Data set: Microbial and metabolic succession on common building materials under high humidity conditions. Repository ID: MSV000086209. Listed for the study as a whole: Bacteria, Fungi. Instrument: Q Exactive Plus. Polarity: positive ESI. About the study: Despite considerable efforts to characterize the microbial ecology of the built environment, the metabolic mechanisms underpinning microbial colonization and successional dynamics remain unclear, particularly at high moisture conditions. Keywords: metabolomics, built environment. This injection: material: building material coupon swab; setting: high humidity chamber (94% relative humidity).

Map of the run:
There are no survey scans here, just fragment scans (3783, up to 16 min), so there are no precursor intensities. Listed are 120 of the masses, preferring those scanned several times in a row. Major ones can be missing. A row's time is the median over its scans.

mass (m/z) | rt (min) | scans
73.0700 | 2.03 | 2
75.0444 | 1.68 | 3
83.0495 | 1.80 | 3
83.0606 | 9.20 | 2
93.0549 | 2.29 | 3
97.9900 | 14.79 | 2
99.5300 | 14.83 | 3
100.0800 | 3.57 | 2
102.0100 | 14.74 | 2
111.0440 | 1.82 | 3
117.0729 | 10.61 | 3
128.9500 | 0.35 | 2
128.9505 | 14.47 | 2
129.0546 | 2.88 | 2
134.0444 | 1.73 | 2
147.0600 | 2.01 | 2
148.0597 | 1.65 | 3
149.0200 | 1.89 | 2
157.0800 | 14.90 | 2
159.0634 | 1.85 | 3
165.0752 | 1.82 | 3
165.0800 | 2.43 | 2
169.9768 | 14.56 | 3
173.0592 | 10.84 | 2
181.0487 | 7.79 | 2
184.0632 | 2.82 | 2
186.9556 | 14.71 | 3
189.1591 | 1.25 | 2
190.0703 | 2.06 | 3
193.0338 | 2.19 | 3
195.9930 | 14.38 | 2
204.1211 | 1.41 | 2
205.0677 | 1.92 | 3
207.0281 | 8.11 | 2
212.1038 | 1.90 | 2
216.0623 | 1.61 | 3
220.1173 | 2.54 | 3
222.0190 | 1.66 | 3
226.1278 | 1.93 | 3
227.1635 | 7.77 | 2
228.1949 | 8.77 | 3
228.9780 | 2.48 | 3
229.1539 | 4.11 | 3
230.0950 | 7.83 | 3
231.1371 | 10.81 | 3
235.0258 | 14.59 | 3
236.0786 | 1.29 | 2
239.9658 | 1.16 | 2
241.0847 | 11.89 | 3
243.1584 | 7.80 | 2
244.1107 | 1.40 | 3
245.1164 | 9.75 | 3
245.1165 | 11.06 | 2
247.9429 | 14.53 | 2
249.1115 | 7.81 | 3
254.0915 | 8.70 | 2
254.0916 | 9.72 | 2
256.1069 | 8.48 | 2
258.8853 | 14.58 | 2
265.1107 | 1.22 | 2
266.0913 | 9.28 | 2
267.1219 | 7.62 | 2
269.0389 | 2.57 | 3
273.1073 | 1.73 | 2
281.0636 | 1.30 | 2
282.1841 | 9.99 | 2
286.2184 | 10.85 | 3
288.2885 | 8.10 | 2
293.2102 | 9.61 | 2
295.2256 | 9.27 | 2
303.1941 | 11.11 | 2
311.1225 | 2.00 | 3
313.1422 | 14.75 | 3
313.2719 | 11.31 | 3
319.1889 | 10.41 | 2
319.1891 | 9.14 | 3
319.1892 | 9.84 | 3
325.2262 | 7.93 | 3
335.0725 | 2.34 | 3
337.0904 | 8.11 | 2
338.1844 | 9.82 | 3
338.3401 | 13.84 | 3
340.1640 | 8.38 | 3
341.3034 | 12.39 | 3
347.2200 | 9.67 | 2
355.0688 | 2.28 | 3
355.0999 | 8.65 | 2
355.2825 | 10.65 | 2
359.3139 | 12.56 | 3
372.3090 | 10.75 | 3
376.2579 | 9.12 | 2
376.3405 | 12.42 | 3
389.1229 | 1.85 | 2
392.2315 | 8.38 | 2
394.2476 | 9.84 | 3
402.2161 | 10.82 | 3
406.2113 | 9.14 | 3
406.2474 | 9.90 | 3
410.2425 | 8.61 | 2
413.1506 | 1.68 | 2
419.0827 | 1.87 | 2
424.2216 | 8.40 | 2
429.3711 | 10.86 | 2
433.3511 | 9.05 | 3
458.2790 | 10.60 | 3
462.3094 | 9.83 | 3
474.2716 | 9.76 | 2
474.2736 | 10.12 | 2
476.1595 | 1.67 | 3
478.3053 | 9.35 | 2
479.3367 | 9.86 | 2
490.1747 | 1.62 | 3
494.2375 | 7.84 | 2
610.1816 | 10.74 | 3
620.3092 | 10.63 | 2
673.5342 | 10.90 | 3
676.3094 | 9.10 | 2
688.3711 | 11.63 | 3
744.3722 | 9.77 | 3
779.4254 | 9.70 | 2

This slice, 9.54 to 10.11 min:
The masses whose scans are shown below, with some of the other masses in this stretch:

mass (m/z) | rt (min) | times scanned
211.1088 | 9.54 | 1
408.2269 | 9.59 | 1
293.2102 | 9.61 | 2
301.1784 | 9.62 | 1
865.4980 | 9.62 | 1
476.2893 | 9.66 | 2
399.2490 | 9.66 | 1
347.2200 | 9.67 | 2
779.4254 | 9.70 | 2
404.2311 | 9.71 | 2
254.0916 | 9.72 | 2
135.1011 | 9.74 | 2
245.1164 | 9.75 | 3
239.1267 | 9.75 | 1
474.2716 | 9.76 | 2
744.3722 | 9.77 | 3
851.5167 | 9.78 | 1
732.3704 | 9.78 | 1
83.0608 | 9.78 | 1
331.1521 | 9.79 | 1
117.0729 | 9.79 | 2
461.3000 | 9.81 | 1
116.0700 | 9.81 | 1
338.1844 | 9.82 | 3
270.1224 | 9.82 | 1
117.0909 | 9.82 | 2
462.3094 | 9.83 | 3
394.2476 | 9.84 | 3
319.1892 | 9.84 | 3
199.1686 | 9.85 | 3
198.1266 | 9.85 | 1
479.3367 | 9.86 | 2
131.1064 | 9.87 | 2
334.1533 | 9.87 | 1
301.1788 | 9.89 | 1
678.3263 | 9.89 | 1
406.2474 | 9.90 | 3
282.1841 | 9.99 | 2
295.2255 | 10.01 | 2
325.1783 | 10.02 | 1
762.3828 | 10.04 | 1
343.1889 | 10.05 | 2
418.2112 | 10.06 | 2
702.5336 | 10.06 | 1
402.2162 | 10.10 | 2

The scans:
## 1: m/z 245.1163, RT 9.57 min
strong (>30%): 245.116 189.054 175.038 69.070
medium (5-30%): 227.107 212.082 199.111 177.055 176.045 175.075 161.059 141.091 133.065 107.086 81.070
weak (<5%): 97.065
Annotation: Assigned ions: 189.054 C11H9O3+, 175.038 C10H7O3+, 69.070 C5H9+. Ion formula C15H17O3+; adduct and structure open. Possibly formed in the source.

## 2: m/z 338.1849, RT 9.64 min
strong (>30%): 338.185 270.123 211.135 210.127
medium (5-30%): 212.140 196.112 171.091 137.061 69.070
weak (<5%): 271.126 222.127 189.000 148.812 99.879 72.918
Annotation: Assigned ions: 270.123 C15H16N3O2+, 210.127 C15H16N+, 196.112 C14H14N+, 171.091 C11H11N2+, 69.070 C5H9+. Tentative composition C20H24N3O2+.

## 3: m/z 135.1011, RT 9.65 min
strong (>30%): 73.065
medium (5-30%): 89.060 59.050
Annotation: Fragment formulas: 89.060 C4H9O2+, 73.065 C4H9O+, 59.050 C3H7O+. Ion formula C6H15O3+; adduct and structure open. Class: Organooxygen compounds.

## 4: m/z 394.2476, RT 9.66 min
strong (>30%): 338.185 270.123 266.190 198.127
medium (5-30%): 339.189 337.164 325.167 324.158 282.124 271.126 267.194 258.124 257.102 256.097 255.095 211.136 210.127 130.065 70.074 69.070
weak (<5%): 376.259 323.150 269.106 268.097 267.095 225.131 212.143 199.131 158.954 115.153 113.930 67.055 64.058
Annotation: Assigned product ions: 338.185 C20H24N3O2+, 270.123 C15H16N3O2+, 266.190 C19H24N+, 210.127 C15H16N+, 198.127 C14H16N+, 130.065 C9H8N+. C24H32N3O2+; most likely C24H31N3O2 as [M+H]+. No structure assigned. Class: Carboxylic acids and derivatives.
Structure candidates for C24H31N3O2 [M+H]+, most likely first: 0.24 tardioxopiperazine A, C=CC(C)(C)c1[nH]c2ccc(CC=C(C)C)cc2c1CC1N=C(O)C(C)N=C1O; 0.20 C=CC(C)(C)c1[nH]c2c(CC=C(C)C)cccc2c1CC1NC(=O)C(C)NC1=O; 0.05 CC(C)=CCC12CC3C(=O)NC(C)C(=O)N3C1(CC=C(C)C)Nc1ccccc12; 0.04 CC(C)=CCN1c2ccccc2C2(CC=C(C)C)CC3C(=O)NC(C)C(=O)N3C12; 0.47 not listed

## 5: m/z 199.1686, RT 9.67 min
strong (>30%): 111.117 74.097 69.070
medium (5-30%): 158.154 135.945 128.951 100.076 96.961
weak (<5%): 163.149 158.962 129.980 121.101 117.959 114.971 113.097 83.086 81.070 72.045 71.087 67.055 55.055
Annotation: Peaks explained: 111.117 C8H15+, 69.070 C5H9+, 67.055 C5H7+, 55.055 C4H7+. C12H23O2+; most likely C12H22O2 as [M+H]+. No structure assigned.

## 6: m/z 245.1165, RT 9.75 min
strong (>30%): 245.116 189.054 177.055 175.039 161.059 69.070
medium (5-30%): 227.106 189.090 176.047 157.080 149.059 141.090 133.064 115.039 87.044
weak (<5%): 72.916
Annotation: Assigned ions: 189.054 C11H9O3+, 69.070 C5H9+. Ion formula C15H17O3+; adduct and structure open.

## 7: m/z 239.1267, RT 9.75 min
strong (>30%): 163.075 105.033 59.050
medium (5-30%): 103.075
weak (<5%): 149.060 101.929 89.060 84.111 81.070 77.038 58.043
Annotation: Peaks explained: 163.075 C10H11O2+, 149.060 C9H9O2+, 105.033 C7H5O+, 103.075 C5H11O2+, 89.060 C4H9O2+, 59.050 C3H7O+. C13H19O4+; most likely C13H18O4 as [M+H]+. No structure assigned.
Structure candidates for C13H18O4 [M+H]+, most likely first: 0.14 2-[2-(2-methoxyethoxy)ethoxy]-1-phenylethanone, COCCOCCOCC(=O)c1ccccc1; 0.09 1-(2-hydroxypropoxy)propan-2-yl benzoate, CC(O)COCC(C)OC(=O)c1ccccc1; 0.77 not listed

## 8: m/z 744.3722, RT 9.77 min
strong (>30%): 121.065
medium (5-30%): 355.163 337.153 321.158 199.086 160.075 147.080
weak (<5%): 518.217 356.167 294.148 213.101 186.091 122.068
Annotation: Fragments: 337.153 C20H21N2O3+, 294.148 C19H20NO2+, 199.086 C12H11N2O+, 160.075 C10H10NO+, 147.080 C10H11O+, 121.065 C8H9O+. Tentative composition C44H50N5O6+.

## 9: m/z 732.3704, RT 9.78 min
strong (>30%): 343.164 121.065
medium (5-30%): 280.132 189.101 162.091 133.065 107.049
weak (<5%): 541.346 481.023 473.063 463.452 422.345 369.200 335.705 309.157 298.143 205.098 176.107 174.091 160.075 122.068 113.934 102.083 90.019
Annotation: Small ions: 121.065 C8H9O+, 107.049 C7H7O+.

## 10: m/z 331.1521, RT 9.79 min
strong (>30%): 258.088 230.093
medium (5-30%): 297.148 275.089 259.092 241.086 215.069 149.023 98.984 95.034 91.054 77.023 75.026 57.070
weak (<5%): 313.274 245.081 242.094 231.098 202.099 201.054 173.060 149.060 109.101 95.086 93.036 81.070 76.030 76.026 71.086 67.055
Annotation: Losses from the precursor: C4H8 to 275.089. Candidate ion formulas, none certain: C19H23O5+ 0.72. Assuming C19H23O5+: assigned ions: 215.069 C13H11O3+, 95.034 C2H7O4+, 91.054 C7H7+, 77.023 C2H5O3+.

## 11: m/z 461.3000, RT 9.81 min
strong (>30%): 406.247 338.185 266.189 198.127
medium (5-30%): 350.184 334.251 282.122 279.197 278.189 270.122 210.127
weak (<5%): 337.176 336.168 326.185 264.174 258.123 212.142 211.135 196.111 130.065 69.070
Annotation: No annotation.

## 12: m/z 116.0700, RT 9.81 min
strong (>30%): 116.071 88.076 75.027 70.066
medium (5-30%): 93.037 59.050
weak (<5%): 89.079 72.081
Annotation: Losses from the precursor: CO to 88.076, CH2O2 to 70.066. Assigned ions: 88.076 C4H10NO+, 70.066 C4H8N+, 59.050 C3H7O+. C5H10NO2+; most likely C5H9NO2 as [M+H]+. No structure assigned.

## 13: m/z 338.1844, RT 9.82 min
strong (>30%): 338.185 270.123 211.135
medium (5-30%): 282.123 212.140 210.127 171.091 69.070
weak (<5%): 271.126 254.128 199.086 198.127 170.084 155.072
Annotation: Losses from the precursor: C4H8 to 282.123, C5H8 to 270.123. Fragments: 282.123 C16H16N3O2+, 270.123 C15H16N3O2+, 210.127 C15H16N+, 171.091 C11H11N2+, 69.070 C5H9+. C20H24N3O2+; most likely C20H23N3O2 as [M+H]+. No structure assigned.

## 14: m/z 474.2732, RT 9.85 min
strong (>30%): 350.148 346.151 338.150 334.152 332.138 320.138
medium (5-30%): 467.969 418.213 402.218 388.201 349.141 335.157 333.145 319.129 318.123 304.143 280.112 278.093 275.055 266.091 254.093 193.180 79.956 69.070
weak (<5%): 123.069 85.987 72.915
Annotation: Losses from the precursor: C4H8 to 418.213. Assigned product ions: 350.148 C20H20N3O3+, 332.138 C20H18N3O2+, 320.138 C19H18N3O2+. C29H36N3O3+; most likely C29H35N3O3 as [M+H]+. No structure assigned.

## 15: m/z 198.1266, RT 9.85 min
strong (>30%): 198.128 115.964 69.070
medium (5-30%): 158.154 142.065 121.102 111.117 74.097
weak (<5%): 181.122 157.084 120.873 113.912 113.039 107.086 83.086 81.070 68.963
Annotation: Losses from the precursor: C4H8 to 142.065. Small ions: 142.065 C10H8N+, 121.102 C9H13+, 83.086 C6H11+, 74.097 C4H12N+, 69.070 C5H9+.

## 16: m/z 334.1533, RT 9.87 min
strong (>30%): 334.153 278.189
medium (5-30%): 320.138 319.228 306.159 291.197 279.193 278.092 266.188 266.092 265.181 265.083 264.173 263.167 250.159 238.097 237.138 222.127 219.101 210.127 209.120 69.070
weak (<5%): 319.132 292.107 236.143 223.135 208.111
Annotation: Likely calcium adduct ion: CaC14H27N2O3Na+.

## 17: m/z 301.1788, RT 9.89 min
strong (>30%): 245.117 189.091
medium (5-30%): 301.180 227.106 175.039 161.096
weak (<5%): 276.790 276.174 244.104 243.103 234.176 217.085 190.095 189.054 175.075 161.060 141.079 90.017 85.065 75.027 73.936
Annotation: Losses from the precursor: C4H8 to 245.117. Assigned ions: 245.117 C15H17O3+, 227.106 C15H15O2+, 189.091 C12H13O2+, 175.039 C10H7O3+. C19H25O3+; most likely C19H24O3 as [M+H]+. No structure assigned.

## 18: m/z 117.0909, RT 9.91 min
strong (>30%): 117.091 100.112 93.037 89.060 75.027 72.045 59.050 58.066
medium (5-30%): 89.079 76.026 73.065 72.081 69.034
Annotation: Losses from the precursor: C2H4 to 89.060. Assigned ions: 89.060 C4H9O2+, 73.065 C4H9O+, 69.034 C4H5O+, 59.050 C3H7O+. Tentative composition C6H13O2+. Possibly formed in the source. Some main peaks are unassigned, so the spectrum may be mixed.

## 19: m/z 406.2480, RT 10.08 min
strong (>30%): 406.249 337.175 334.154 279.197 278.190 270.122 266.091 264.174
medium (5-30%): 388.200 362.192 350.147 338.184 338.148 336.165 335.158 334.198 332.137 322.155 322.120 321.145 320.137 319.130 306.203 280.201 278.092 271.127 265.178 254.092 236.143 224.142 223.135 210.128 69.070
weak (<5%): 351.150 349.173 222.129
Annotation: Assigned ions: 334.154 C20H20N3O2+, 278.190 C20H24N+, 270.122 C15H16N3O2+, 266.091 C15H12N3O2+, 264.174 C19H22N+, 69.070 C5H9+. C25H32N3O2+; most likely C25H31N3O2 as [M+H]+. No structure assigned.

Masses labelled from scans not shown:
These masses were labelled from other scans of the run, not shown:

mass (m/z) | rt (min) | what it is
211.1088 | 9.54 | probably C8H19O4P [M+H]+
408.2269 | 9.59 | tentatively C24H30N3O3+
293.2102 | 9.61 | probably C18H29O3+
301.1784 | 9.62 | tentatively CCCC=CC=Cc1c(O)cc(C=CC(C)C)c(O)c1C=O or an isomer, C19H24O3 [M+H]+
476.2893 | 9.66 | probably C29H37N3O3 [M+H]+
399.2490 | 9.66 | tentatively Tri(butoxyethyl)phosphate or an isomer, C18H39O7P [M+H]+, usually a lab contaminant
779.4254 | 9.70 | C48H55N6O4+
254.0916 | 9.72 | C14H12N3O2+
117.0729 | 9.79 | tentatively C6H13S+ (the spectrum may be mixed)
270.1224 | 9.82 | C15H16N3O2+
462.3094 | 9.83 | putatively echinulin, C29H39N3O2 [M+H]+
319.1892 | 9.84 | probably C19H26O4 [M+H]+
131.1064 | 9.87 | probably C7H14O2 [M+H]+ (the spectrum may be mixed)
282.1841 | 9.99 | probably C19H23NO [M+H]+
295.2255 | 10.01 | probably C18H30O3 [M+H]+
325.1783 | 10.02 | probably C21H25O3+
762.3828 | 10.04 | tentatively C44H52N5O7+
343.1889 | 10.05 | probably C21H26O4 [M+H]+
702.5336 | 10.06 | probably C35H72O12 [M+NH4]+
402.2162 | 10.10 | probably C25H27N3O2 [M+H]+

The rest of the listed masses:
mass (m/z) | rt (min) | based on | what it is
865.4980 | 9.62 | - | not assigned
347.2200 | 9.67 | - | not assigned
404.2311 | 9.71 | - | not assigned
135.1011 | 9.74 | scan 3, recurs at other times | C6H15O3+ (perhaps background, or a peak's tail)
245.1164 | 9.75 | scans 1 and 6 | C15H17O3+
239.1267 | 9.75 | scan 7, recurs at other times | probably C13H18O4 [M+H]+ (perhaps background, or a peak's tail)
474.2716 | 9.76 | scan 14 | probably C29H35N3O3 [M+H]+
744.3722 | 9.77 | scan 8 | tentatively C44H50N5O6+
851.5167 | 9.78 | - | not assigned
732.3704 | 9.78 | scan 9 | not assigned
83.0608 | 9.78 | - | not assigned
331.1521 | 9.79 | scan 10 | not assigned
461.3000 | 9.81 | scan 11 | not assigned
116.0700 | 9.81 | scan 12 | probably C5H9NO2 [M+H]+
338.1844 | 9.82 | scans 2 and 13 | probably C20H23N3O2 [M+H]+
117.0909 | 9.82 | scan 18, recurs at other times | tentatively C6H13O2+ (the spectrum may be mixed) (perhaps background, or a peak's tail)
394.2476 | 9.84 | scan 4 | probably C24H31N3O2 [M+H]+
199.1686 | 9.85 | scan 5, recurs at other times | probably C12H22O2 [M+H]+ (perhaps background, or a peak's tail)
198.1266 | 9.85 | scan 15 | not assigned
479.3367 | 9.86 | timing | probably [M+NH4]+ of the molecule that gives 462.3094 (putatively echinulin)
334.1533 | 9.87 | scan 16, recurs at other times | probably a calcium adduct ion (perhaps background, or a peak's tail)
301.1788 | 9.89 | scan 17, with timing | probably [M+H-H2O]+ of the molecule that gives 319.1892 (C19H26O4)
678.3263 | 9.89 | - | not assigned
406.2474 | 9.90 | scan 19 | probably C25H31N3O2 [M+H]+
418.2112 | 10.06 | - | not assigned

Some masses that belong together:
- At 9.83 min, 2 masses probably come from one molecule, putatively echinulin (C29H39N3O2): 462.3094 [M+H]+ and 479.3367 [M+NH4]+.
- At 9.84 min, 2 masses probably come from one molecule, C19H26O4: 319.1892 [M+H]+ and 301.1788 [M+H-H2O]+.